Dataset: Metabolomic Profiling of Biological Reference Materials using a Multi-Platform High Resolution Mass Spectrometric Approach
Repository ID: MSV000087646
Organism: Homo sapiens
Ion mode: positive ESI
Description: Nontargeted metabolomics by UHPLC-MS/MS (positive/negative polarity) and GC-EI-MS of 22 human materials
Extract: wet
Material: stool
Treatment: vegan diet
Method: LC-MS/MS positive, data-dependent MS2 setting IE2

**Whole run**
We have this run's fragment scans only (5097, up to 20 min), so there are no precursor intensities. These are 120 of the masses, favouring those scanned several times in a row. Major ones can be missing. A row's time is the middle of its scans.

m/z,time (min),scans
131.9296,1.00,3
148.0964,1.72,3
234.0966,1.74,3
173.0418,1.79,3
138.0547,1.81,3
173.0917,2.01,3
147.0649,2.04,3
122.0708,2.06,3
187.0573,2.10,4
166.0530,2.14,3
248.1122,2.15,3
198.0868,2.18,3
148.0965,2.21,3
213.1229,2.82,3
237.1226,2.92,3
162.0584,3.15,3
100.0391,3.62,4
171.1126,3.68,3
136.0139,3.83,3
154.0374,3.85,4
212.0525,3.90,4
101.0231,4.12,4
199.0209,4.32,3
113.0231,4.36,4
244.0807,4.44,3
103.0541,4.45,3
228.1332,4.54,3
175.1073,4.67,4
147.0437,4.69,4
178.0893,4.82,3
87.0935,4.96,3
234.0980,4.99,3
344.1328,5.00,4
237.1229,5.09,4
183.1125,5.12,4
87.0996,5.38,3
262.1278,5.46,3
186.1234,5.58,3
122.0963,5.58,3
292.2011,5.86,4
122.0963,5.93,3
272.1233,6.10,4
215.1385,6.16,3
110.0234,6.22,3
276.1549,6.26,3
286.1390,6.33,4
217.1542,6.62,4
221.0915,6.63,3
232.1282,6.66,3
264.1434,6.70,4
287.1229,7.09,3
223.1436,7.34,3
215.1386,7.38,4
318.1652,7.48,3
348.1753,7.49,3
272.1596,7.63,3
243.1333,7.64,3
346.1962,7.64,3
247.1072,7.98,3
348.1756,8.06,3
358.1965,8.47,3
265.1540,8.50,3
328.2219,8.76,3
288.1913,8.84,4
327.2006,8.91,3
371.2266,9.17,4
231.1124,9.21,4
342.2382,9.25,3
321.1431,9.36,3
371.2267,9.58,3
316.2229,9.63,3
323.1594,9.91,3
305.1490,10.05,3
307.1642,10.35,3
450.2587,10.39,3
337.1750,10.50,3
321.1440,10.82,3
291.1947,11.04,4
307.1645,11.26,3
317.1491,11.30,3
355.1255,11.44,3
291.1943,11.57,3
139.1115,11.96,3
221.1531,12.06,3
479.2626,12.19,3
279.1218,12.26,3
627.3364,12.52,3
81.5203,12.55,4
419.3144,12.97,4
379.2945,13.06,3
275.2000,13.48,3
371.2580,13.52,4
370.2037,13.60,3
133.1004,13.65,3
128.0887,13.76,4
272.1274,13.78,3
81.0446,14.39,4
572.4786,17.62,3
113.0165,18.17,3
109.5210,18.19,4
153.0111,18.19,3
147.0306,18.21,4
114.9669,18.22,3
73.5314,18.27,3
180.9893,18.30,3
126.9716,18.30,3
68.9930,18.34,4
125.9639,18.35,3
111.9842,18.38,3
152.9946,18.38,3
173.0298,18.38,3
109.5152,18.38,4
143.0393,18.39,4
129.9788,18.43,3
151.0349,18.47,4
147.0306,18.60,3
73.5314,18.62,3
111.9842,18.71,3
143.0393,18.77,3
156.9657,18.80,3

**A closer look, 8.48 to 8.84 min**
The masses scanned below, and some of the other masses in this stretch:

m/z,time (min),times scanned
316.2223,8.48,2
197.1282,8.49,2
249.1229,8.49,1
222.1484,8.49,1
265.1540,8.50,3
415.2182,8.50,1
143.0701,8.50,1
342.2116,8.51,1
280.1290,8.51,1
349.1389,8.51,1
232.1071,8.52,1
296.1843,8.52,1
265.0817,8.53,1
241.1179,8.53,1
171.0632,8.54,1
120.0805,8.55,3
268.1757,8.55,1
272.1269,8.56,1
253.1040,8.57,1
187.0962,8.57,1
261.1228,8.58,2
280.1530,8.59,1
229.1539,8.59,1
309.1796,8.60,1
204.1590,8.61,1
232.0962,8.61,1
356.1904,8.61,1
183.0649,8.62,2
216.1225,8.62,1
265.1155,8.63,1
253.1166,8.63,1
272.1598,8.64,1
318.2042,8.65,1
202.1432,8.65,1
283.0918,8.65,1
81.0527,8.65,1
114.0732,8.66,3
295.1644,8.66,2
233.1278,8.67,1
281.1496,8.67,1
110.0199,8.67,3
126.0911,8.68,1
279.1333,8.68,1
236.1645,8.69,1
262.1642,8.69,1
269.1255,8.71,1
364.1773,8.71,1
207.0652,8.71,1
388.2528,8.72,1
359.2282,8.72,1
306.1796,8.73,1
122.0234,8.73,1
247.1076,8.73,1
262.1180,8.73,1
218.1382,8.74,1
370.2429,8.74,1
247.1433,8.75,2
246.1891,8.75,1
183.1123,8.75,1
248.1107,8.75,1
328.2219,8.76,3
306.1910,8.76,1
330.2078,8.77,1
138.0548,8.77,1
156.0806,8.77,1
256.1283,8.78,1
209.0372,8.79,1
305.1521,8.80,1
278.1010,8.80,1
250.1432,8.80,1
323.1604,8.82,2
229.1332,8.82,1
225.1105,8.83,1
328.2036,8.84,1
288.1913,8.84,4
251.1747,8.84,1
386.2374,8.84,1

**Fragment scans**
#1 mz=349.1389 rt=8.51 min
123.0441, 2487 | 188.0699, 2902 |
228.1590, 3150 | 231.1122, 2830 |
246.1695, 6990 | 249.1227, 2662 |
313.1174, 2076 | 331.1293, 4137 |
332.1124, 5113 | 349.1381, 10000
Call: Tentative composition C17H21N2O6+.
Peak assignments: 349.1381: precursor; 332.1124: C17H18NO6+ loss of NH3; 331.1293: C17H19N2O5+ loss of H2O; 313.1174: C17H17N2O4+ loss of 2 H2O; 249.1227: C13H17N2O3+; 231.1122: C13H15N2O2+; 188.0699: C11H10NO2+; 123.0441: C7H7O2+

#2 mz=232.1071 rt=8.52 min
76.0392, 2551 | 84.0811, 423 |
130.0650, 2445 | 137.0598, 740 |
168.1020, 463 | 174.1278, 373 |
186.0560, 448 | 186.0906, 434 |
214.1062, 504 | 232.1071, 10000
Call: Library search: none. Formula candidates: C12H14N3O2+, score 0.33. By mass alone: 168.1020 C9H14NO2+, 137.0598 C8H9O2+, 130.0650 C9H8N+, 84.0811 C5H10N+, 76.0392 C2H6NO2+. Commonly read as 130.0650 (indole methylene), 84.0811 (lysine or pipecolate immonium), though other structures fit.

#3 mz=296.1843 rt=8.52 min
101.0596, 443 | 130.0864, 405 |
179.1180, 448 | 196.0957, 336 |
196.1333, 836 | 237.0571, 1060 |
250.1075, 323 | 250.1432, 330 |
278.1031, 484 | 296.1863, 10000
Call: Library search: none. Formula: undetermined. Precursor loses C2H6O to 250.1432. By mass alone: 130.0864 C6H12NO2+, 101.0596 C5H9O2+.

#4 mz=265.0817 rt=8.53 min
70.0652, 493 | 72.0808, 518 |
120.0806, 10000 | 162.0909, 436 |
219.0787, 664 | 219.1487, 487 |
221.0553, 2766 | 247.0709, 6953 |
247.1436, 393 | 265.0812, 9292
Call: C12H13N2O5+; most likely C12H12N2O5 as [M+H]+. No structure assigned.
Peak assignments: 265.0812: precursor; 247.0709: C12H11N2O4+ loss of H2O; 221.0553: C10H9N2O4+ loss of C2H4O; 162.0909: C10H12NO+; 120.0806: C8H10N+; 70.0652: C4H8N+

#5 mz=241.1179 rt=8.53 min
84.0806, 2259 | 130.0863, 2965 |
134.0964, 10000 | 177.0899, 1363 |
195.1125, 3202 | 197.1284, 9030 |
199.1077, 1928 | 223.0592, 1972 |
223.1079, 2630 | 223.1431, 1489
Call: C11H17N2O4+; most likely C11H16N2O4 as [M+H]+. No structure assigned.
Peak assignments: 223.1079: C11H15N2O3+ loss of H2O; 199.1077: C9H15N2O3+ loss of C2H2O; 197.1284: C10H17N2O2+ loss of CO2; 195.1125: C10H15N2O2+ loss of CH2O2; 134.0964: C9H12N+; 130.0863: C6H12NO2+; 84.0806: C5H10N+

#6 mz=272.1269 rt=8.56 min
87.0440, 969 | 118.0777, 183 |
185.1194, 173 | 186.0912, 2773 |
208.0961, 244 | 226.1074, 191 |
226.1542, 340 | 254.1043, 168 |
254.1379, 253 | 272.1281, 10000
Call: The ion is C16H18NO3+.
Peak assignments: 272.1281: precursor; 208.0961: C11H14NO3+ loss of C5H4; 186.0912: C12H12NO+ loss of C4H6O2; 87.0440: C4H7O2+

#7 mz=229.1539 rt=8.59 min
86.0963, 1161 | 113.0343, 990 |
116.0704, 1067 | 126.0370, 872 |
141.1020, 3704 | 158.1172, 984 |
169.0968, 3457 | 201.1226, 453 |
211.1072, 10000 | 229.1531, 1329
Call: C11H21N2O3+; most likely C11H20N2O3 as [M+H]+. No structure assigned.

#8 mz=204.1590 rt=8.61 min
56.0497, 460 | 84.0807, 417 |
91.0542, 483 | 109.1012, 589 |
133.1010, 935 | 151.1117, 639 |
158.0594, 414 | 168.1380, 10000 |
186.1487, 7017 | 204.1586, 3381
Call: C10H22NO3+; most likely C10H21NO3 as [M+H]+. No structure assigned.
Peak assignments: 204.1586: precursor; 186.1487: C10H20NO2+ loss of H2O; 168.1380: C10H18NO+ loss of 2 H2O; 151.1117: C10H15O+ loss of 2 H2O + NH3; 133.1010: C10H13+; 109.1012: C8H13+; 91.0542: C7H7+; 84.0807: C5H10N+; 56.0497: C3H6N+
Structure candidates for C10H21NO3 [M+H]+, most likely first: NCC(O)CCCCCCCC(=O)O (in silico), p=7%; other, p=93%

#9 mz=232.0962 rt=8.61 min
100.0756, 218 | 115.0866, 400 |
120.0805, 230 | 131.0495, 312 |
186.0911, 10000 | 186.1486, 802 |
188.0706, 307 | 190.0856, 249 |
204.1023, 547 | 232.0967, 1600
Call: The ion is C13H14NO3+.
Peak assignments: 232.0967: precursor; 204.1023: C12H14NO2+ loss of CO; 186.0911: C12H12NO+ loss of CH2O2
Structure candidates for C13H13NO3 [M+H]+, most likely first: 2-(furan-2-ylamino)-3-phenylpropanoic acid, O=C(O)C(Cc1ccccc1)Nc1ccco1, p=8%; O=C(O)C(Cc1ccccc1)N1CC=CC1=O (in silico), p=4%; other, p=88%

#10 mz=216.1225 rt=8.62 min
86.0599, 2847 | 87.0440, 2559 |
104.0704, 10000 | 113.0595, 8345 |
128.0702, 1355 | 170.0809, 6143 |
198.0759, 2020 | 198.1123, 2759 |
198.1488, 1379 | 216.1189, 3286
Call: The ion is C10H18NO4+.
Peak assignments: 198.1123: C10H16NO3+ loss of H2O; 170.0809: C8H12NO3+ loss of C2H6O; 128.0702: C6H10NO2+ loss of C4H8O2; 113.0595: C6H9O2+; 104.0704: C4H10NO2+; 87.0440: C4H7O2+; 86.0599: C4H8NO+
Structure candidates, most likely first: Fuscoatramide, CC(=CC(=O)NCCCC(=O)O)CCO as [M+H]+, p=8%; Hopantenic acid, CC(C)(CO)C(O)C(=O)NCCCC(=O)O as [M+H-H2O]+, p=6%; other, p=86%

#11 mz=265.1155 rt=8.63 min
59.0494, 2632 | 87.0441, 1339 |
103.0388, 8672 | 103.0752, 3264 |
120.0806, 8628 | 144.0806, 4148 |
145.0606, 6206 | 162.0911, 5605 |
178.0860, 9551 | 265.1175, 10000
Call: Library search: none. Formula candidates: C11H18N2NaO4+, score 0.20. By mass alone: 145.0606 C5H9N2O3+, 120.0806 C8H10N+, 103.0752 C5H11O2+, 103.0388 C4H7O3+, 87.0441 C4H7O2+, 59.0494 C3H7O+. Commonly read as 120.0806 (phenylalanine immonium), though other structures fit.

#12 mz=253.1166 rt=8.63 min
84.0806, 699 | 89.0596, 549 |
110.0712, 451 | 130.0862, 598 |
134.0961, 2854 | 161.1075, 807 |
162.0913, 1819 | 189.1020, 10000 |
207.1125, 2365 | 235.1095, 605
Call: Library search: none. Formula: undetermined. Precursor loses CH2O2 to 207.1125, CH2O2 + H2O to 189.1020. By mass alone: 161.1075 C10H13N2+, 134.0961 C9H12N+, 130.0862 C6H12NO2+, 89.0596 C4H9O2+, 84.0806 C5H10N+.

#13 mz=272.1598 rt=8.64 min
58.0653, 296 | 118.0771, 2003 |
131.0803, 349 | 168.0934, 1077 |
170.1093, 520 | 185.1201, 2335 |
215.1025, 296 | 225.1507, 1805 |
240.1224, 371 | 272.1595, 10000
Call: Tentative composition C12H22N3O4+. This spectrum alone may not be enough to confirm it.

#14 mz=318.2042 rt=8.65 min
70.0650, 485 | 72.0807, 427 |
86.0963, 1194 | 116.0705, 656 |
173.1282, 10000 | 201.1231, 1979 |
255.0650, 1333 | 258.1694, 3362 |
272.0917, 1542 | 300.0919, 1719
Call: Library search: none. Formula: undetermined. By mass alone: 116.0705 C5H10NO2+, 86.0963 C5H12N+.

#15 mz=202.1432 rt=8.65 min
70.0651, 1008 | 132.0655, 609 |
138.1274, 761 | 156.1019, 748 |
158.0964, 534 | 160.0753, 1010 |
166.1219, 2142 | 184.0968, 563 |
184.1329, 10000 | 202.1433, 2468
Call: C10H20NO3+; most likely C10H19NO3 as [M+H]+. No structure assigned.
Peak assignments: 202.1433: precursor; 184.1329: C10H18NO2+ loss of H2O; 166.1219: C10H16NO+ loss of 2 H2O; 156.1019: C8H14NO2+ loss of C2H6O; 138.1274: C9H16N+ loss of CH2O2 + H2O; 132.0655: C5H10NO3+ loss of C5H10; 70.0651: C4H8N+
Structure candidates for C10H19NO3 [M+H]+, most likely first: 4-amino-5-oxodecanoic acid, CCCCCC(=O)C(N)CCC(=O)O, p=23%; 8(S)-Amino-2(R)-methyl-7-oxononanoic acid, CC(N)C(=O)CCCCC(C)C(=O)O, p=4%; other, p=73%

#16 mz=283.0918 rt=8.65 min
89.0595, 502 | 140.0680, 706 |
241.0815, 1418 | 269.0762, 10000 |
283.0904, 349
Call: Tentative composition C12H15N2O6+.
Peak assignments: 283.0904: precursor; 269.0762: C11H13N2O6+ loss of CH2; 241.0815: C10H13N2O5+ loss of C2H2O; 89.0595: C4H9O2+

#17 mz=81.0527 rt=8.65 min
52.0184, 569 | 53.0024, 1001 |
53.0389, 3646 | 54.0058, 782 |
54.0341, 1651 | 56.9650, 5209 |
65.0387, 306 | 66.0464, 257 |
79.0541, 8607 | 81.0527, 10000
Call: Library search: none. Formula: undetermined.

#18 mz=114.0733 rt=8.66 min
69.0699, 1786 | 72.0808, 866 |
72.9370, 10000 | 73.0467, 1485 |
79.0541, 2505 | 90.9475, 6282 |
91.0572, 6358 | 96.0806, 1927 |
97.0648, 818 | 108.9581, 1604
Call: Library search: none. Formula: undetermined.

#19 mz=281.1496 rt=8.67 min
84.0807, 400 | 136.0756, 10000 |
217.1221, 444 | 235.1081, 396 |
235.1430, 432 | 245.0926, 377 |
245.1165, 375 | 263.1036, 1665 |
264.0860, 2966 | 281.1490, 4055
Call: C14H21N2O4+; most likely C14H20N2O4 as [M+H]+. No structure assigned. Likely class: Carboxylic acids and derivatives.
Peak assignments: 281.1490: precursor; 235.1430: C13H19N2O2+ loss of CH2O2; 136.0756: C8H10NO+; 84.0807: C5H10N+
Structure candidates for C14H20N2O4 [M+H]+, most likely first: Tyrosyl-Valine, CC(C)C(NC(=O)C(N)Cc1ccc(O)cc1)C(=O)O, p=11%; CCCC(NC(=O)C(N)Cc1ccc(O)cc1)C(=O)O (in silico), p=3%; other, p=86%

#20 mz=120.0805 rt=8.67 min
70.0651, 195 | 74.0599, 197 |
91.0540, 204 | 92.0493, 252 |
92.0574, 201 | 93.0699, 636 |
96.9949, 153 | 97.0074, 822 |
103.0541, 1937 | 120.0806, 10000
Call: The ion is C8H10N+.
Peak assignments: 120.0806: precursor; 103.0541: C8H7+ loss of NH3; 93.0699: C7H9+ loss of HCN; 92.0493: C6H6N+ loss of C2H4; 91.0540: C7H7+ loss of CH3N; 70.0651: C4H8N+ loss of C4H2

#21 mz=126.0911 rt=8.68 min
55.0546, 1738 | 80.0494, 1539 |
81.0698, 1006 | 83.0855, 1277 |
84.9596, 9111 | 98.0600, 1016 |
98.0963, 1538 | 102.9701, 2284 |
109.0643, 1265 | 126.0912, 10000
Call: The ion is C7H12NO+. Possibly formed in the source.

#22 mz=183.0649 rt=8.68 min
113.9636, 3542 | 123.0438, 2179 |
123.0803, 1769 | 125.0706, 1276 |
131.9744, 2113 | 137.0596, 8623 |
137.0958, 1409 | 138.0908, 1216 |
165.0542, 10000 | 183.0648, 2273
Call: Tentatively 3,5-Dihydroxyphenylpropionoic acid, O=C(O)CCc1cc(O)cc(O)c1 (C9H10O4, [M+H]+).
Peak assignments: 183.0648: precursor; 165.0542: C9H9O3+ loss of H2O; 137.0596: C8H9O2+ loss of CH2O2; 123.0438: C7H7O2+ loss of C2H4O2
Structure candidates for C9H10O4 [M+H]+, most likely first: 3,5-Dihydroxyphenylpropionoic acid, O=C(O)CCc1cc(O)cc(O)c1, p=59%; other, p=41%

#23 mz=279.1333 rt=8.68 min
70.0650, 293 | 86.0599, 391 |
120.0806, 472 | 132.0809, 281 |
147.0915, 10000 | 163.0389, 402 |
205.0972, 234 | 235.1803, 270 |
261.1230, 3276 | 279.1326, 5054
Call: [M+H]+ of C14H18N2O4, probably alpha-ribazole, Cc1cc2ncn(C3OC(CO)C(O)C3O)c2cc1C.
Peak assignments: 279.1326: precursor; 261.1230: C14H17N2O3+ loss of H2O; 163.0389: C9H7O3+; 147.0915: C9H11N2+ from *n1cnc2cc(C)c(C)cc21; 120.0806: C8H10N+
Structure candidates for C14H18N2O4 [M+H]+, most likely first: alpha-ribazole, Cc1cc2ncn(C3OC(CO)C(O)C3O)c2cc1C, p=79%; other, p=21%

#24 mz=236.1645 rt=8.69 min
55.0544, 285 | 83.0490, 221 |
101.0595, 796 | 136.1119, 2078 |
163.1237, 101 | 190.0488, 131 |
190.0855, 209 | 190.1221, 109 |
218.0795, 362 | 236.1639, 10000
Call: The ion is C14H22NO2+.
Peak assignments: 236.1639: precursor; 190.1221: C12H16NO+ loss of C2H6O; 136.1119: C9H14N+; 101.0595: C5H9O2+; 83.0490: C5H7O+; 55.0544: C4H7+

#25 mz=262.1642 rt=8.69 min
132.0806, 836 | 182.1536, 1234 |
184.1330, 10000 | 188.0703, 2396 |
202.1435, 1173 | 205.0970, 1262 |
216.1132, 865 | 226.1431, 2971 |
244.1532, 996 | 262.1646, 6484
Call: C12H24NO5+; most likely C12H23NO5 as [M+H]+. No structure assigned.
Peak assignments: 262.1646: precursor; 244.1532: C12H22NO4+ loss of H2O; 226.1431: C12H20NO3+ loss of 2 H2O; 202.1435: C10H20NO3+ loss of C2H4O2; 184.1330: C10H18NO2+ loss of C2H6O3; 182.1536: C11H20NO+ loss of CH4O4; 132.0806: C9H10N+

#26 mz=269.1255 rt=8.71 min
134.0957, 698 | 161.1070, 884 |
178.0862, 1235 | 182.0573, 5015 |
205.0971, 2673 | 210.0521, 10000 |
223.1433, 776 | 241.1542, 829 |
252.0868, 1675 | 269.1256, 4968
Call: Tentatively Hypaphorine, C[N+](C)(C)C(Cc1c[nH]c2ccccc12)C(=O)O or a related isomer (C14H18N2O2, [M+Na]+).
Peak assignments: 269.1256: precursor; 210.0521: C11H9NNaO2+ loss of C3H9N; 205.0971: C11H13N2O2+ loss of C3H5Na; 182.0573: C10H9NNaO+ loss of C4H9NO; 178.0862: C10H12NO2+ loss of C4H6NNa; 161.1070: C10H13N2+; 134.0957: C9H12N+
Structure candidates, most likely first: 3-(1H-indol-3-yl)-2-(propylamino)propanoic acid, CCCNC(Cc1c[nH]c2ccccc12)C(=O)O as [M+Na]+, p=13%; Hypaphorine, C[N+](C)(C)C(Cc1c[nH]c2ccccc12)C(=O)O as [M+Na]+, p=13%; other, p=74%

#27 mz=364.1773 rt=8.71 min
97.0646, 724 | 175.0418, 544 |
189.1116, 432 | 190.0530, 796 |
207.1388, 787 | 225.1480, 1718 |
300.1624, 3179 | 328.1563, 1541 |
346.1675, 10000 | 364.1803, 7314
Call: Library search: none. Formula candidates: C16H30NO6S+, score 0.23; C18H27N3O3P+, score 0.15. Precursor loses H2O to 346.1675, 2 H2O to 328.1563, CH2O2 + H2O to 300.1624. By mass alone: 97.0646 C6H9O+.

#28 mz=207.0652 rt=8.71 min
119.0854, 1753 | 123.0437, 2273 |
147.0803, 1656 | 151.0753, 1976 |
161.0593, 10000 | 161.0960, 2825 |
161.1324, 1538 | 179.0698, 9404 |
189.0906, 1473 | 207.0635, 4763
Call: The ion is C11H11O4+.
Peak assignments: 207.0635: precursor; 179.0698: C10H11O3+ loss of CO; 161.0593: C10H9O2+ loss of CH2O2; 151.0753: C9H11O2+ loss of C2O2; 123.0437: C7H7O2+ loss of C4H4O2; 119.0854: C9H11+ loss of C2O4

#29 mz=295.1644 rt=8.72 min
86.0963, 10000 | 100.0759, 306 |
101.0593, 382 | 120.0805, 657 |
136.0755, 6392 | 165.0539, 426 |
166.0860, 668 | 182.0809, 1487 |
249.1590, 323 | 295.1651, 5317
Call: [M+H]+ of C15H22N2O4. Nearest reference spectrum Ile-Tyr, CCC(C)C(N)C(=O)NC(Cc1ccc(O)cc1)C(=O)O; the fit is partial, so an isomer is as likely.
Peak assignments: 295.1651: precursor; 249.1590: C14H21N2O2+ loss of CH2O2; 182.0809: C9H12NO3+; 165.0539: C9H9O3+; 136.0755: C8H10NO+; 120.0805: C8H10N+; 86.0963: C5H12N+

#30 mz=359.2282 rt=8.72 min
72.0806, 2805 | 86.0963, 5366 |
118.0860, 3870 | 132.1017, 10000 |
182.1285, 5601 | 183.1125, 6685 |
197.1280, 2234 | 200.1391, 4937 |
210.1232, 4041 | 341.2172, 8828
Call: Tentatively Gln-Val-Leu, CC(C)CC(NC(=O)C(NC(=O)C(N)CCC(N)=O)C(C)C)C(=O)O or a related isomer (C16H30N4O5, [M+H]+).
Peak assignments: 341.2172: C16H29N4O4+ loss of H2O; 210.1232: C10H16N3O2+; 200.1391: C9H18N3O2+; 197.1280: C10H17N2O2+; 183.1125: C9H15N2O2+; 182.1285: C9H16N3O+; 132.1017: C6H14NO2+; 118.0860: C5H12NO2+; 86.0963: C5H12N+; 72.0806: C4H10N+
Structure candidates for C16H30N4O5 [M+H]+, most likely first: Gln-Val-Leu, CC(C)CC(NC(=O)C(NC(=O)C(N)CCC(N)=O)C(C)C)C(=O)O, p=33%; Gln-Val-Ile, CCC(C)C(NC(=O)C(NC(=O)C(N)CCC(N)=O)C(C)C)C(=O)O, p=12%; other, p=55%

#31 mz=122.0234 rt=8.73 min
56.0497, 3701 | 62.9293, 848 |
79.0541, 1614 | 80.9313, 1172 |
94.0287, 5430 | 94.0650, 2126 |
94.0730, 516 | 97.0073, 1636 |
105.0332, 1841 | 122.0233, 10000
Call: The ion is C6H4NO2+.

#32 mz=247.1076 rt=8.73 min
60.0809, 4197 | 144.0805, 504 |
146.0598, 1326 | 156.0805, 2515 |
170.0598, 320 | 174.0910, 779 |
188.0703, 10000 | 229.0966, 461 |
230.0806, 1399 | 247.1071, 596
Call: C13H15N2O3+; most likely C13H14N2O3 as [M+H]+. No structure assigned.
Peak assignments: 247.1071: precursor; 230.0806: C13H12NO3+ loss of NH3; 229.0966: C13H13N2O2+ loss of H2O; 188.0703: C11H10NO2+ loss of C2H5NO; 174.0910: C11H12NO+ loss of C2H3NO2; 156.0805: C11H10N+ loss of C2H5NO3; 146.0598: C9H8NO+; 144.0805: C10H10N+; 60.0809: C3H10N+

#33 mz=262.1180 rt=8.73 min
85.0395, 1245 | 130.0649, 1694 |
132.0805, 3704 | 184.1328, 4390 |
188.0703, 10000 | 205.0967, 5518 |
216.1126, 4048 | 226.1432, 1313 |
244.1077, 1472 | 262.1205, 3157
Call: Tentatively Glycyl-tryptophan, NCC(=O)NC(Cc1c[nH]c2ccccc12)C(=O)O or a related isomer (C13H15N3O3, [M+H]+). Likely class: Carboxylic acids and derivatives.
Peak assignments: 262.1205: precursor; 244.1077: C13H14N3O2+ loss of H2O; 216.1126: C12H14N3O+ loss of CH2O2; 205.0967: C11H13N2O2+ loss of C2H3NO; 188.0703: C11H10NO2+ loss of C2H6N2O; 132.0805: C9H10N+; 130.0649: C9H8N+; 85.0395: C3H5N2O+

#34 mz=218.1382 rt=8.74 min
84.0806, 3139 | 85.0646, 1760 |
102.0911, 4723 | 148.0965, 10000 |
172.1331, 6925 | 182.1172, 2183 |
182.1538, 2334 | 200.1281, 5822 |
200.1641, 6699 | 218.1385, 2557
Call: The ion is C10H20NO4+. Likely class: Carboxylic acids and derivatives.
Peak assignments: 218.1385: precursor; 200.1281: C10H18NO3+ loss of H2O; 182.1172: C10H16NO2+ loss of 2 H2O; 172.1331: C9H18NO2+ loss of CH2O2; 148.0965: C6H14NO3+ loss of C4H6O; 102.0911: C5H12NO+; 85.0646: C5H9O+; 84.0806: C5H10N+

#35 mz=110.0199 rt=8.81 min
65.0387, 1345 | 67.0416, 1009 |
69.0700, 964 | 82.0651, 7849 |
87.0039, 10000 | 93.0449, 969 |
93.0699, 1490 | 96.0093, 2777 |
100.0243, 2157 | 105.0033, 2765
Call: Reads as inorganic or metal-containing ion. A better scan would help confirm this.

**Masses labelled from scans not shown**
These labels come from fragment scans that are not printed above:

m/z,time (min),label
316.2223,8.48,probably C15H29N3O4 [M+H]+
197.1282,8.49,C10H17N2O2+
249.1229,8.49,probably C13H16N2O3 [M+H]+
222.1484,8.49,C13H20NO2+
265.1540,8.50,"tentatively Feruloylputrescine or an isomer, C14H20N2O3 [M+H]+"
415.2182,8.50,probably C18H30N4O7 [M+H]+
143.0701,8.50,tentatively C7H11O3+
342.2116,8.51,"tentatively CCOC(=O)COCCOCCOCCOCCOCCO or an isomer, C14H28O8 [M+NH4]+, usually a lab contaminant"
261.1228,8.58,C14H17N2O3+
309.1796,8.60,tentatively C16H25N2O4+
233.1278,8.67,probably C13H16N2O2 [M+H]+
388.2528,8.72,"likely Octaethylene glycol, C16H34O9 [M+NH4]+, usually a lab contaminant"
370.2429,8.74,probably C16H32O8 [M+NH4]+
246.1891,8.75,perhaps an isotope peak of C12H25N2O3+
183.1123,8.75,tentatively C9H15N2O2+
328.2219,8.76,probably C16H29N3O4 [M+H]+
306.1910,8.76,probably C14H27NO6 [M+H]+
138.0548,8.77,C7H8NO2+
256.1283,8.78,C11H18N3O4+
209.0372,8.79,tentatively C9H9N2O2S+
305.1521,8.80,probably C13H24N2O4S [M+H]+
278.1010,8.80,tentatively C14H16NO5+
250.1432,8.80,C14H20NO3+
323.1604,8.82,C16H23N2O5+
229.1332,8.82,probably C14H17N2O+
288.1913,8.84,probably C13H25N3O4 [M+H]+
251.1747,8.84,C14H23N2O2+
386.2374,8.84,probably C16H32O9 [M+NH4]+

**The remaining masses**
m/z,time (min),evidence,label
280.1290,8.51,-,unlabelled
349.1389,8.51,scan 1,tentatively C17H21N2O6+
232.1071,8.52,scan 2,unlabelled
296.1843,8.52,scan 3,unlabelled
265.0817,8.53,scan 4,probably C12H12N2O5 [M+H]+
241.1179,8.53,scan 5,probably C11H16N2O4 [M+H]+
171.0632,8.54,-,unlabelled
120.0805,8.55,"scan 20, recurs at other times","C8H10N+ (perhaps background, or a peak's tail)"
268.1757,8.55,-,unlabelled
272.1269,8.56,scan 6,C16H18NO3+
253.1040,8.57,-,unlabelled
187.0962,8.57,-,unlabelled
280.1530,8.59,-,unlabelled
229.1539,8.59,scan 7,probably C11H20N2O3 [M+H]+
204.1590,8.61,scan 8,probably C10H21NO3 [M+H]+
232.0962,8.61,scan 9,C13H14NO3+
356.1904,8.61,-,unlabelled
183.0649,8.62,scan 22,"tentatively 3,5-Dihydroxyphenylpropionoic acid, C9H10O4 [M+H]+"
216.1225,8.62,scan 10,C10H18NO4+
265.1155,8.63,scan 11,unlabelled
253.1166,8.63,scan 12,unlabelled
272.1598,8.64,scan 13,tentatively C12H22N3O4+
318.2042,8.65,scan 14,unlabelled
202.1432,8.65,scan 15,probably C10H19NO3 [M+H]+
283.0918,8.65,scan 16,tentatively C12H15N2O6+
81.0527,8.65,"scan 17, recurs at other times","unlabelled (perhaps background, or a peak's tail)"
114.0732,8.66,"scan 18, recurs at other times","unlabelled (perhaps background, or a peak's tail)"
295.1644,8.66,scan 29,"tentatively Ile-Tyr or an isomer, C15H22N2O4 [M+H]+"
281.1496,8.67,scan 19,probably C14H20N2O4 [M+H]+
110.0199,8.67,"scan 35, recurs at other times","probably an inorganic or metal-containing ion (perhaps background, or a peak's tail)"
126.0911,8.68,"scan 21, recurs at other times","probably C7H12NO+ (perhaps background, or a peak's tail)"
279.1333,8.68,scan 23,"likely alpha-ribazole, C14H18N2O4 [M+H]+"
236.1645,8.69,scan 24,C14H22NO2+
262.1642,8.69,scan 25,probably C12H23NO5 [M+H]+
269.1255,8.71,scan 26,"tentatively Hypaphorine or an isomer, C14H18N2O2 [M+Na]+"
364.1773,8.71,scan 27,unlabelled
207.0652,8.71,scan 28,C11H11O4+
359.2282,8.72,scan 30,"tentatively Gln-Val-Leu or an isomer, C16H30N4O5 [M+H]+"
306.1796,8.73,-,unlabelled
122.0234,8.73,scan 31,probably C6H4NO2+
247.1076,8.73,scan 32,probably C13H14N2O3 [M+H]+
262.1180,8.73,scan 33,"tentatively Glycyl-tryptophan or an isomer, C13H15N3O3 [M+H]+"
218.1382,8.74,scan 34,C10H20NO4+
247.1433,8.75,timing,probably [M+H]+ of the molecule that gives 269.1255 (tentatively Hypaphorine or an isomer)
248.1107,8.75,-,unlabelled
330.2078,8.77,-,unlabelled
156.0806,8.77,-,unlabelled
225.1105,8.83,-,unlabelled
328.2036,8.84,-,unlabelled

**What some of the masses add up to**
- At 8.71 min, 2 masses probably come from one molecule, tentatively Hypaphorine or an isomer (C14H18N2O2): 269.1255 [M+Na]+ and 247.1433 [M+H]+.